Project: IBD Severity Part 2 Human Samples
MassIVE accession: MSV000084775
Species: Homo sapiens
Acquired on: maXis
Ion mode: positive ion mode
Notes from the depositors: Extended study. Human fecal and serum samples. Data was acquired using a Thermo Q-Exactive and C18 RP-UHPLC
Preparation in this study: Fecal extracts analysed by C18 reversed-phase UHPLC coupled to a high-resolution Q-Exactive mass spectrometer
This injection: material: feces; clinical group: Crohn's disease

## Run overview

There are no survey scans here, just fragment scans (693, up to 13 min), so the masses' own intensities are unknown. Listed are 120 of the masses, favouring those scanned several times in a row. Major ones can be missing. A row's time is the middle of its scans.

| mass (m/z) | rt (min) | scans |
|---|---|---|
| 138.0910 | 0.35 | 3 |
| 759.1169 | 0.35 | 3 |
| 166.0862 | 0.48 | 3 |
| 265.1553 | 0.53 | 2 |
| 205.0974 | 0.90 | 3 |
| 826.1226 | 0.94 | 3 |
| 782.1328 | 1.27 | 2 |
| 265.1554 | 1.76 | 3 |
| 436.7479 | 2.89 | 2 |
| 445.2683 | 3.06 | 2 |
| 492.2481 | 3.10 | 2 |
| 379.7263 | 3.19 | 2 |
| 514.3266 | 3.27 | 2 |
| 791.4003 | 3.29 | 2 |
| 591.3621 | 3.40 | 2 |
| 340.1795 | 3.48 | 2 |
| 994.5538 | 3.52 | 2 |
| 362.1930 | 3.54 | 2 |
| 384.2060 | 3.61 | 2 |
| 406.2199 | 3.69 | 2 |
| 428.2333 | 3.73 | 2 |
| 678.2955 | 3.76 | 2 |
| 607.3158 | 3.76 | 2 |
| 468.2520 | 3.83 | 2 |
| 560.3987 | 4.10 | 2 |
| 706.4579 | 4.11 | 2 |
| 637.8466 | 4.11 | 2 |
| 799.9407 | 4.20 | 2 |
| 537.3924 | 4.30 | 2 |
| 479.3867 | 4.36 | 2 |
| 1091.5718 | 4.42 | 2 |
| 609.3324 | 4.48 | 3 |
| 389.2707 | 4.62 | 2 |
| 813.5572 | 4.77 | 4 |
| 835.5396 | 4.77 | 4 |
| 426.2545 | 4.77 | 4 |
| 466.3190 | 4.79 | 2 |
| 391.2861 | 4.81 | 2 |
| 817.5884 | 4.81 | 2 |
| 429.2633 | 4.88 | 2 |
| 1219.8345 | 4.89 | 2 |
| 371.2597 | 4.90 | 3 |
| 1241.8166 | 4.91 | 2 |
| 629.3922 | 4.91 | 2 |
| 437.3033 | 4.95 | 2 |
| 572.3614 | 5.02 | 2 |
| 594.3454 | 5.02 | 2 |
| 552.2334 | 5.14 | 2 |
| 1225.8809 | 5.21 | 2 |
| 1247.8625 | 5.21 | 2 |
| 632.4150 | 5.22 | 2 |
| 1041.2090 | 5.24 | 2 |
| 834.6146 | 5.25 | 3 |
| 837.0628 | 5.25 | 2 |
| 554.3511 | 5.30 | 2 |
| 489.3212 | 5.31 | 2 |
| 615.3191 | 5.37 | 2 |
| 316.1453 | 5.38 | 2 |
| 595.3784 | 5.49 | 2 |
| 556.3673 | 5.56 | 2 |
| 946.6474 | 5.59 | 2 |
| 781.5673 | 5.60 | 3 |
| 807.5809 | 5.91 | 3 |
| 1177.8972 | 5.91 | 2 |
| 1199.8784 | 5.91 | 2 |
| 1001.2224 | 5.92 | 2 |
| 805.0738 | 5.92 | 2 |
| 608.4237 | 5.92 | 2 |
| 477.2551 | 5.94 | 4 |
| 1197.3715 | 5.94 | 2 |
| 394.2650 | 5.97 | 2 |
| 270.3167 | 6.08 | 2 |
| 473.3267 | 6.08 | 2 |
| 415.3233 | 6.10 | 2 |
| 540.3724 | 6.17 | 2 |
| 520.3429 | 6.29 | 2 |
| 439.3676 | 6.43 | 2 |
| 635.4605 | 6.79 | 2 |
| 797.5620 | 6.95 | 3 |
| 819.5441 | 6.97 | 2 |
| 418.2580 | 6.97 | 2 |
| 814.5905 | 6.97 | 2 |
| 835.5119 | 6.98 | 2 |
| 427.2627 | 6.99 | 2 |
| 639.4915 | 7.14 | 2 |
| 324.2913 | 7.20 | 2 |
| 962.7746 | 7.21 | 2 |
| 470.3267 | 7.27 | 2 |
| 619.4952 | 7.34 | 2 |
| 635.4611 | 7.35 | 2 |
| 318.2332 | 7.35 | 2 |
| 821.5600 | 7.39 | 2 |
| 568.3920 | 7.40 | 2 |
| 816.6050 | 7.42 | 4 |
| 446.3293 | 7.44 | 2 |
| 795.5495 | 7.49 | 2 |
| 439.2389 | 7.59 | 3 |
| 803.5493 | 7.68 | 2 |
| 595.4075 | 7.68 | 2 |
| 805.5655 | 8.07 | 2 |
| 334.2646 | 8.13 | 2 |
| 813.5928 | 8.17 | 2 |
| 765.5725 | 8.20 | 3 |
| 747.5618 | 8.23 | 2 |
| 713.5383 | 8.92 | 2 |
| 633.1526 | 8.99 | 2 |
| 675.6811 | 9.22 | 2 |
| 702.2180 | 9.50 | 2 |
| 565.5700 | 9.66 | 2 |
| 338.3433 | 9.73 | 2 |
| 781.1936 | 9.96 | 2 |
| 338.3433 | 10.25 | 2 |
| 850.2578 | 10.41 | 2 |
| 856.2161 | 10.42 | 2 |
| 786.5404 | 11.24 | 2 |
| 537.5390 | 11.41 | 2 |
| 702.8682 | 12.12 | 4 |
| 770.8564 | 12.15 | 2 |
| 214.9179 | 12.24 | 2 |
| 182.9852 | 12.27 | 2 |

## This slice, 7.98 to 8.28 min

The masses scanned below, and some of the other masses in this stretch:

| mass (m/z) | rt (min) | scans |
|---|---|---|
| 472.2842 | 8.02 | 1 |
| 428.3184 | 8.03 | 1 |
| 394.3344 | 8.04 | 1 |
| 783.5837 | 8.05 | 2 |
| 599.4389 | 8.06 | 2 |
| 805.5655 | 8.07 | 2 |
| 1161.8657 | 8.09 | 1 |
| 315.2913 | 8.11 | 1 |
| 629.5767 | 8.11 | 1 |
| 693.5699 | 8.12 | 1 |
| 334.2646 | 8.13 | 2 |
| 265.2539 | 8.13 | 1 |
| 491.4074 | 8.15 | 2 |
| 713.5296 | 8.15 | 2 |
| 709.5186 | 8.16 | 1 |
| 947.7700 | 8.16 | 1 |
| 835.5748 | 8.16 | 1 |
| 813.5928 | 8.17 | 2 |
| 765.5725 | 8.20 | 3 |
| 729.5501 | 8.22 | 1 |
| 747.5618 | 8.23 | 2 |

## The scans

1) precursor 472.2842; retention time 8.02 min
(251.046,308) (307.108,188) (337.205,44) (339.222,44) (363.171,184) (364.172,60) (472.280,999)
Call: Ion formula probably C29H39NNaO3+. This ion alone may not settle the call.

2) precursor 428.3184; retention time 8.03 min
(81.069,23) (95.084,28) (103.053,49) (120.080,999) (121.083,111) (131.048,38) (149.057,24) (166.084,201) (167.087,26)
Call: Ion C27H42NO3+, likely [M+H]+ of C27H41NO3; structure open. Class: Carboxylic acids and derivatives.
Peak formulas, by exact mass:
  166.084 C9H12NO2+
  120.080 C8H10N+
  103.053 C8H7+

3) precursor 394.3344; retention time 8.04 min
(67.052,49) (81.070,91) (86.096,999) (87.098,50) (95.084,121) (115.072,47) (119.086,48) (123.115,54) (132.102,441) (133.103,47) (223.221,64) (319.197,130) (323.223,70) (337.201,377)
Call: Likely the lipid FA 18:2 amide of leucine (C24H43NO3, [M+H]+).
Peak formulas, by exact mass:
  132.102 C6H14NO2+
  123.115 C9H15+
  119.086 C9H11+
  95.084 C7H11+
  86.096 C5H12N+
  81.070 C6H9+

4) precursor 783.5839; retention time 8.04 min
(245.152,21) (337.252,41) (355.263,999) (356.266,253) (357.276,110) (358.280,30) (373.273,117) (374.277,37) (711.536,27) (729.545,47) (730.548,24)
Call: [M+H]+ of C48H78O8; a weak lead is CC(CCC(=O)O)C1CCC2C3C(O)CC4CC(OC(=O)CCC(C)C5CCC6C7C(O)CC8CC(O)CCC8(C)C7CC(O)C56C)CCC4(C)C3CCC12C or something close to it.
Peak formulas, by exact mass:
  373.273 C24H37O3+
  357.276 C24H37O2+
  355.263 C24H35O2+
  337.252 C24H33O+
Possible structures for C48H78O8 [M+H]+ (probability):
  CC(CCC(=O)O)C1CCC2C3C(O)CC4CC(OC(=O)CCC(C)C5CCC6C7C(O)CC8CC(O)CCC8(C)C7CC(O)C56C)CCC4(C)C3CCC12C (0.30)
  CC(CCC(=O)OC1CCC2(C)C(C1)CC(O)C1C2CC(O)C2(C)C(C(C)CCC(=O)O)CCC12)C1CCC2C3CCC4CC(O)CCC4(C)C3CC(O)C12C (0.12)
  CC(CCC(=O)OC1CCC2(C)C(C1)CC(O)C1C2CC(O)C2(C)C(C(C)CCC(=O)O)CCC12)C1CCC2C3C(O)CC4CC(O)CCC4(C)C3CCC12C (0.07)
  not listed (0.51)

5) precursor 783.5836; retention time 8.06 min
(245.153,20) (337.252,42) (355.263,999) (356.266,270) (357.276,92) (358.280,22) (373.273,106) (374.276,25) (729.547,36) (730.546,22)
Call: [M+H]+ of C48H78O8; a weak lead is CC(CCC(=O)O)C1CCC2C3C(O)CC4CC(OC(=O)CCC(C)C5CCC6C7C(O)CC8CC(O)CCC8(C)C7CC(O)C56C)CCC4(C)C3CCC12C or something close to it.
Peak formulas, by exact mass:
  373.273 C24H37O3+
  357.276 C24H37O2+
  355.263 C24H35O2+
  337.252 C24H33O+
Possible structures for C48H78O8 [M+H]+ (probability):
  CC(CCC(=O)O)C1CCC2C3C(O)CC4CC(OC(=O)CCC(C)C5CCC6C7C(O)CC8CC(O)CCC8(C)C7CC(O)C56C)CCC4(C)C3CCC12C (0.30)
  CC(CCC(=O)OC1CCC2(C)C(C1)CC(O)C1C2CC(O)C2(C)C(C(C)CCC(=O)O)CCC12)C1CCC2C3CCC4CC(O)CCC4(C)C3CC(O)C12C (0.12)
  CC(CCC(=O)OC1CCC2(C)C(C1)CC(O)C1C2CC(O)C2(C)C(C(C)CCC(=O)O)CCC12)C1CCC2C3C(O)CC4CC(O)CCC4(C)C3CCC12C (0.07)
  not listed (0.51)

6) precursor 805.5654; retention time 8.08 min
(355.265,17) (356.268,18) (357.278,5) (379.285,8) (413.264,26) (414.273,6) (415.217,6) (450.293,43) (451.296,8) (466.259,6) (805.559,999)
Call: Elutes with scan 4, and the two masses fit one molecule, C48H78O8, as [M+H]+ there and [M+Na]+ here. [M+Na]+ of C48H78O8; a weak lead is CC(CCC(=O)O)C1CCC2C3C(O)CC4CC(OC(=O)CCC(C)C5CCC6C7C(O)CC8CC(O)CCC8(C)C7CC(O)C56C)CCC4(C)C3CCC12C or something close to it. This ion alone may not settle the call.
Peak formulas, by exact mass:
  805.559 precursor
  357.278 C24H37O2+

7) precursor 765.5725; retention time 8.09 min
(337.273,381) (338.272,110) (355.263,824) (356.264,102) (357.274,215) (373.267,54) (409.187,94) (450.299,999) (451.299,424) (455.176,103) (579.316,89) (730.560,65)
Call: Ion formula probably C48H77O7+. A better scan would help confirm this.

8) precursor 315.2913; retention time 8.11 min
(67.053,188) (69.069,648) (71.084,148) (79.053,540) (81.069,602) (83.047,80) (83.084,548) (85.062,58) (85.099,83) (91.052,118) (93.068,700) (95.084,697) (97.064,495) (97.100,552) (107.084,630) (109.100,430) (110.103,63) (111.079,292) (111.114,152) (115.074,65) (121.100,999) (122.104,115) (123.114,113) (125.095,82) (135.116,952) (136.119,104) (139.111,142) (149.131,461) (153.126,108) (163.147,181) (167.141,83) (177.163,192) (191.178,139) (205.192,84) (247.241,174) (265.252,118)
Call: Ion C19H39O3+, likely [M+H]+ of C19H38O3; structure open.
Peak formulas, by exact mass:
  265.252 C18H33O+
  247.241 C18H31+
  167.141 C11H19O+
  163.147 C12H19+
  153.126 C10H17O+
  149.131 C11H17+
  139.111 C9H15O+
  135.116 C10H15+
  125.095 C8H13O+
  121.100 C9H13+
  115.074 C6H11O2+
  111.079 C7H11O+
  109.100 C8H13+
  107.084 C8H11+
  97.100 C7H13+
  97.064 C6H9O+
  95.084 C7H11+
  93.068 C7H9+
  83.084 C6H11+
  81.069 C6H9+
  79.053 C6H7+
  71.084 C5H11+
  69.069 C5H9+
  67.053 C5H7+

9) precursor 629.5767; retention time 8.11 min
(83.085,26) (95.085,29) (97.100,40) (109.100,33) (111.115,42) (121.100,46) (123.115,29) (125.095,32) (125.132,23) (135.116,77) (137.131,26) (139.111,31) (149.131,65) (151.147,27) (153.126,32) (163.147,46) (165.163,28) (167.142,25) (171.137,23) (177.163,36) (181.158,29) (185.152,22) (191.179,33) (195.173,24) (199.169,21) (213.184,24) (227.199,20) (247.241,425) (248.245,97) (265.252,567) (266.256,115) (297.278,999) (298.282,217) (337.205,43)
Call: Ion formula C38H77O6+; adduct and structure open. Class: Fatty Acyls.
Peak formulas, by exact mass:
  297.278 C19H37O2+
  265.252 C18H33O+
  247.241 C18H31+
  163.147 C12H19+
  149.131 C11H17+
  135.116 C10H15+
  121.100 C9H13+
  111.115 C8H15+
  97.100 C7H13+

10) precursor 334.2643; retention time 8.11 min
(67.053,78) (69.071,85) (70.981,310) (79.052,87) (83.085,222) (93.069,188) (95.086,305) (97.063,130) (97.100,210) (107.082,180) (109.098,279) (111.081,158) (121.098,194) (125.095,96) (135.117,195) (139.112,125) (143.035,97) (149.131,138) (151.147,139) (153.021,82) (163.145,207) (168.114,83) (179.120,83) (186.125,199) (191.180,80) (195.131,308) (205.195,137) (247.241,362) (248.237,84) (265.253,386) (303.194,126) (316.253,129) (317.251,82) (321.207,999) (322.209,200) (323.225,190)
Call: Fragments with one fitting formula: 97.100 C7H13+, 95.086 C7H11+, 93.069 C7H9+, 83.085 C6H11+.

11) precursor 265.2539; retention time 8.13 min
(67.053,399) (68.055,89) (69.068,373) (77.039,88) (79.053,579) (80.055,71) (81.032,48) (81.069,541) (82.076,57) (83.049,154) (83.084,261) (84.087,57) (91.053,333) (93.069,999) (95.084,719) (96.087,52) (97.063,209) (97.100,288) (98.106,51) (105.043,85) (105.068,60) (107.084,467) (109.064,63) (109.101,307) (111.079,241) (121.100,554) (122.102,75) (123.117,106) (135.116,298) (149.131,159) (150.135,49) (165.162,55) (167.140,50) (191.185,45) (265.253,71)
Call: Ion formula C18H33O+; adduct and structure open.
Peak formulas, by exact mass:
  265.253 precursor
  165.162 C12H21+
  149.131 C11H17+
  135.116 C10H15+
  123.117 C9H15+
  121.100 C9H13+
  109.101 C8H13+
  109.064 C7H9O+
  107.084 C8H11+
  105.068 C8H9+
  97.100 C7H13+
  97.063 C6H9O+
  95.084 C7H11+
  93.069 C7H9+
  91.053 C7H7+
  83.084 C6H11+
  83.049 C5H7O+
  81.069 C6H9+
  81.032 C5H5O+
  79.053 C6H7+
  77.039 C6H5+
  69.068 C5H9+
  67.053 C5H7+

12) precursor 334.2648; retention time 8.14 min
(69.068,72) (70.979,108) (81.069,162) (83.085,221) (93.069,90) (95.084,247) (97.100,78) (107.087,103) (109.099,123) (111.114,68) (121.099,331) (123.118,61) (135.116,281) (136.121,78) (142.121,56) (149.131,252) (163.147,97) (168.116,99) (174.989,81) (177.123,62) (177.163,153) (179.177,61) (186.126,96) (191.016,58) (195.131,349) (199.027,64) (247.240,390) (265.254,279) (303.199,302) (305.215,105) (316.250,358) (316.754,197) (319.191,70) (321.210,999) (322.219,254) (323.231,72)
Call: Neutral losses: H2O to 316.250. Fragments with one fitting formula: 97.100 C7H13+, 95.084 C7H11+, 93.069 C7H9+, 83.085 C6H11+, 81.069 C6H9+, 69.068 C5H9+.

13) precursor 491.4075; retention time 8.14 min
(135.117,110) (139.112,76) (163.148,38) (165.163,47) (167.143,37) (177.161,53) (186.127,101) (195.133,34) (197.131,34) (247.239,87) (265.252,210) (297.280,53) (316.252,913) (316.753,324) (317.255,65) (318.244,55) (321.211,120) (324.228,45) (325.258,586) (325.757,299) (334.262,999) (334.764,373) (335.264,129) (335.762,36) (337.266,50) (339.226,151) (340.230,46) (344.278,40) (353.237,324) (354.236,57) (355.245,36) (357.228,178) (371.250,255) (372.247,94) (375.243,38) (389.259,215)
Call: Fragments with one fitting formula: 139.112 C9H15O+, 135.117 C10H15+.

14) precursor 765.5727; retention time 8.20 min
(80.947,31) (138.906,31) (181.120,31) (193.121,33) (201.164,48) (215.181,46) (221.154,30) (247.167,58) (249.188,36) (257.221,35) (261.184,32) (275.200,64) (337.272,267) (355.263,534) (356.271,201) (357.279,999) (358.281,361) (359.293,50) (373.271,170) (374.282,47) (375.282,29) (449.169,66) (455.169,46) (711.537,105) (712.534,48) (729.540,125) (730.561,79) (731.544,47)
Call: Ion formula probably C48H77O7+. A better scan would help confirm this.

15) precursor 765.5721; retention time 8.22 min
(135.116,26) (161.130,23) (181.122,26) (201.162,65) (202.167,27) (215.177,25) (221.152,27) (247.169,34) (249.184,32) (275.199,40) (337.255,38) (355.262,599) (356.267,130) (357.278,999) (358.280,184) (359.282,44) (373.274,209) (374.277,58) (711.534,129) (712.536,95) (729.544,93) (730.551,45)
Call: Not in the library, but it fragments like a known compound (CC(CCC(=O)OC(=O)CCC(C)C1CCC2C3C(O)CC4CC(O)CCC4(C)C3CCC12C)C1CCC2C3C(O)CC4CC(O)CCC4(C)C3CCC12C) offset by -2.0157 = -H2. Ion C48H77O7+, neutral C48H76O7. The scaffold is a hypothesis.
Peak formulas, by exact mass:
  357.278 C24H37O2+
  355.262 C24H35O2+
  337.255 C17H37O6+
  275.199 C18H27O2+
  249.184 C16H25O2+
  247.169 C16H23O2+
  221.152 C14H21O2+
  215.177 C16H23+
  201.162 C15H21+

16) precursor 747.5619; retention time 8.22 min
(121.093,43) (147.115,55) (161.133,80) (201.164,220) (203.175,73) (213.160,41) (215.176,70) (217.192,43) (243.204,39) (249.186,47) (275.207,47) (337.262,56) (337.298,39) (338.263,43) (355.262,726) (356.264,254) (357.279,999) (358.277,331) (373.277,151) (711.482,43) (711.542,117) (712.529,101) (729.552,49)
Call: Ion formula probably C48H75O6+. This ion alone may not settle the call.

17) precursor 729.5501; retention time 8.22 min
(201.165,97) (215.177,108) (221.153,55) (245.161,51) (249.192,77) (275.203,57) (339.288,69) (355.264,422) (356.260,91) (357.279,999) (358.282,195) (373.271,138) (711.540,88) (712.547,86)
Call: Ion formula probably C48H73O5+. This ion alone may not settle the call.

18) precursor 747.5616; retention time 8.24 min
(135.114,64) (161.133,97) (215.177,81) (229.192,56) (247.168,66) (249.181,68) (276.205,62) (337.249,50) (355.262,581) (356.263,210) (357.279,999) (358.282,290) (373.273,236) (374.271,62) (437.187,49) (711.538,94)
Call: Ion formula probably C48H75O6+. This ion alone may not settle the call.

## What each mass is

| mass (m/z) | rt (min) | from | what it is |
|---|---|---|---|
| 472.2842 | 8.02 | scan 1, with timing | tentatively C29H39NNaO3+, though it may just be [M+2Na-H]+ of the molecule that gives 428.3184 (C27H41NO3) |
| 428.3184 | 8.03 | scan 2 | probably C27H41NO3 [M+H]+ |
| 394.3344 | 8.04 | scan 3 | likely FA 18:2 amide of leucine, C24H43NO3 [M+H]+ |
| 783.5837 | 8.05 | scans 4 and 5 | tentatively CC(CCC(=O)O)C1CCC2C3C(O)CC4CC(OC(=O)CCC(C)C5CCC6C7C(O)CC8CC(O)CCC8(C)C7CC(O)C56C)CCC4(C)C3CCC12C or an isomer, C48H78O8 [M+H]+ |
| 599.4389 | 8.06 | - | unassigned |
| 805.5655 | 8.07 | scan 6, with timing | probably [M+Na]+ of the molecule that gives 783.5837 (C48H78O8) |
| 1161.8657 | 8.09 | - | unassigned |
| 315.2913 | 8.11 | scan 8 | probably C19H38O3 [M+H]+ |
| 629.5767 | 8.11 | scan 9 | C38H77O6+ |
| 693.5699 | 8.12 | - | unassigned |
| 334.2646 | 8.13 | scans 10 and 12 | unassigned |
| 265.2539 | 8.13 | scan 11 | C18H33O+ |
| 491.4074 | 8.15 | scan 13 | unassigned |
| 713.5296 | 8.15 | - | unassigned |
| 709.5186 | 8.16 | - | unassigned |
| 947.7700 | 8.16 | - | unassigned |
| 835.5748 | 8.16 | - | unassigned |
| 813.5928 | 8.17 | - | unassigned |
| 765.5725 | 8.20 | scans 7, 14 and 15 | tentatively C48H77O7+ |
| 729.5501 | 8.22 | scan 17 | tentatively C48H73O5+ |
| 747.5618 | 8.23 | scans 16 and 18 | tentatively C48H75O6+ |

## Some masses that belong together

- At 8.05 min, 2 masses probably come from one molecule, tentatively CC(CCC(=O)O)C1CCC2C3C(O)CC4CC(OC(=O)CCC(C)C5CCC6C7C(O)CC8CC(O)CCC8(C)C7CC(O)C56C)CCC4(C)C3CCC12C or an isomer (C48H78O8): 783.5837 [M+H]+ and 805.5655 [M+Na]+.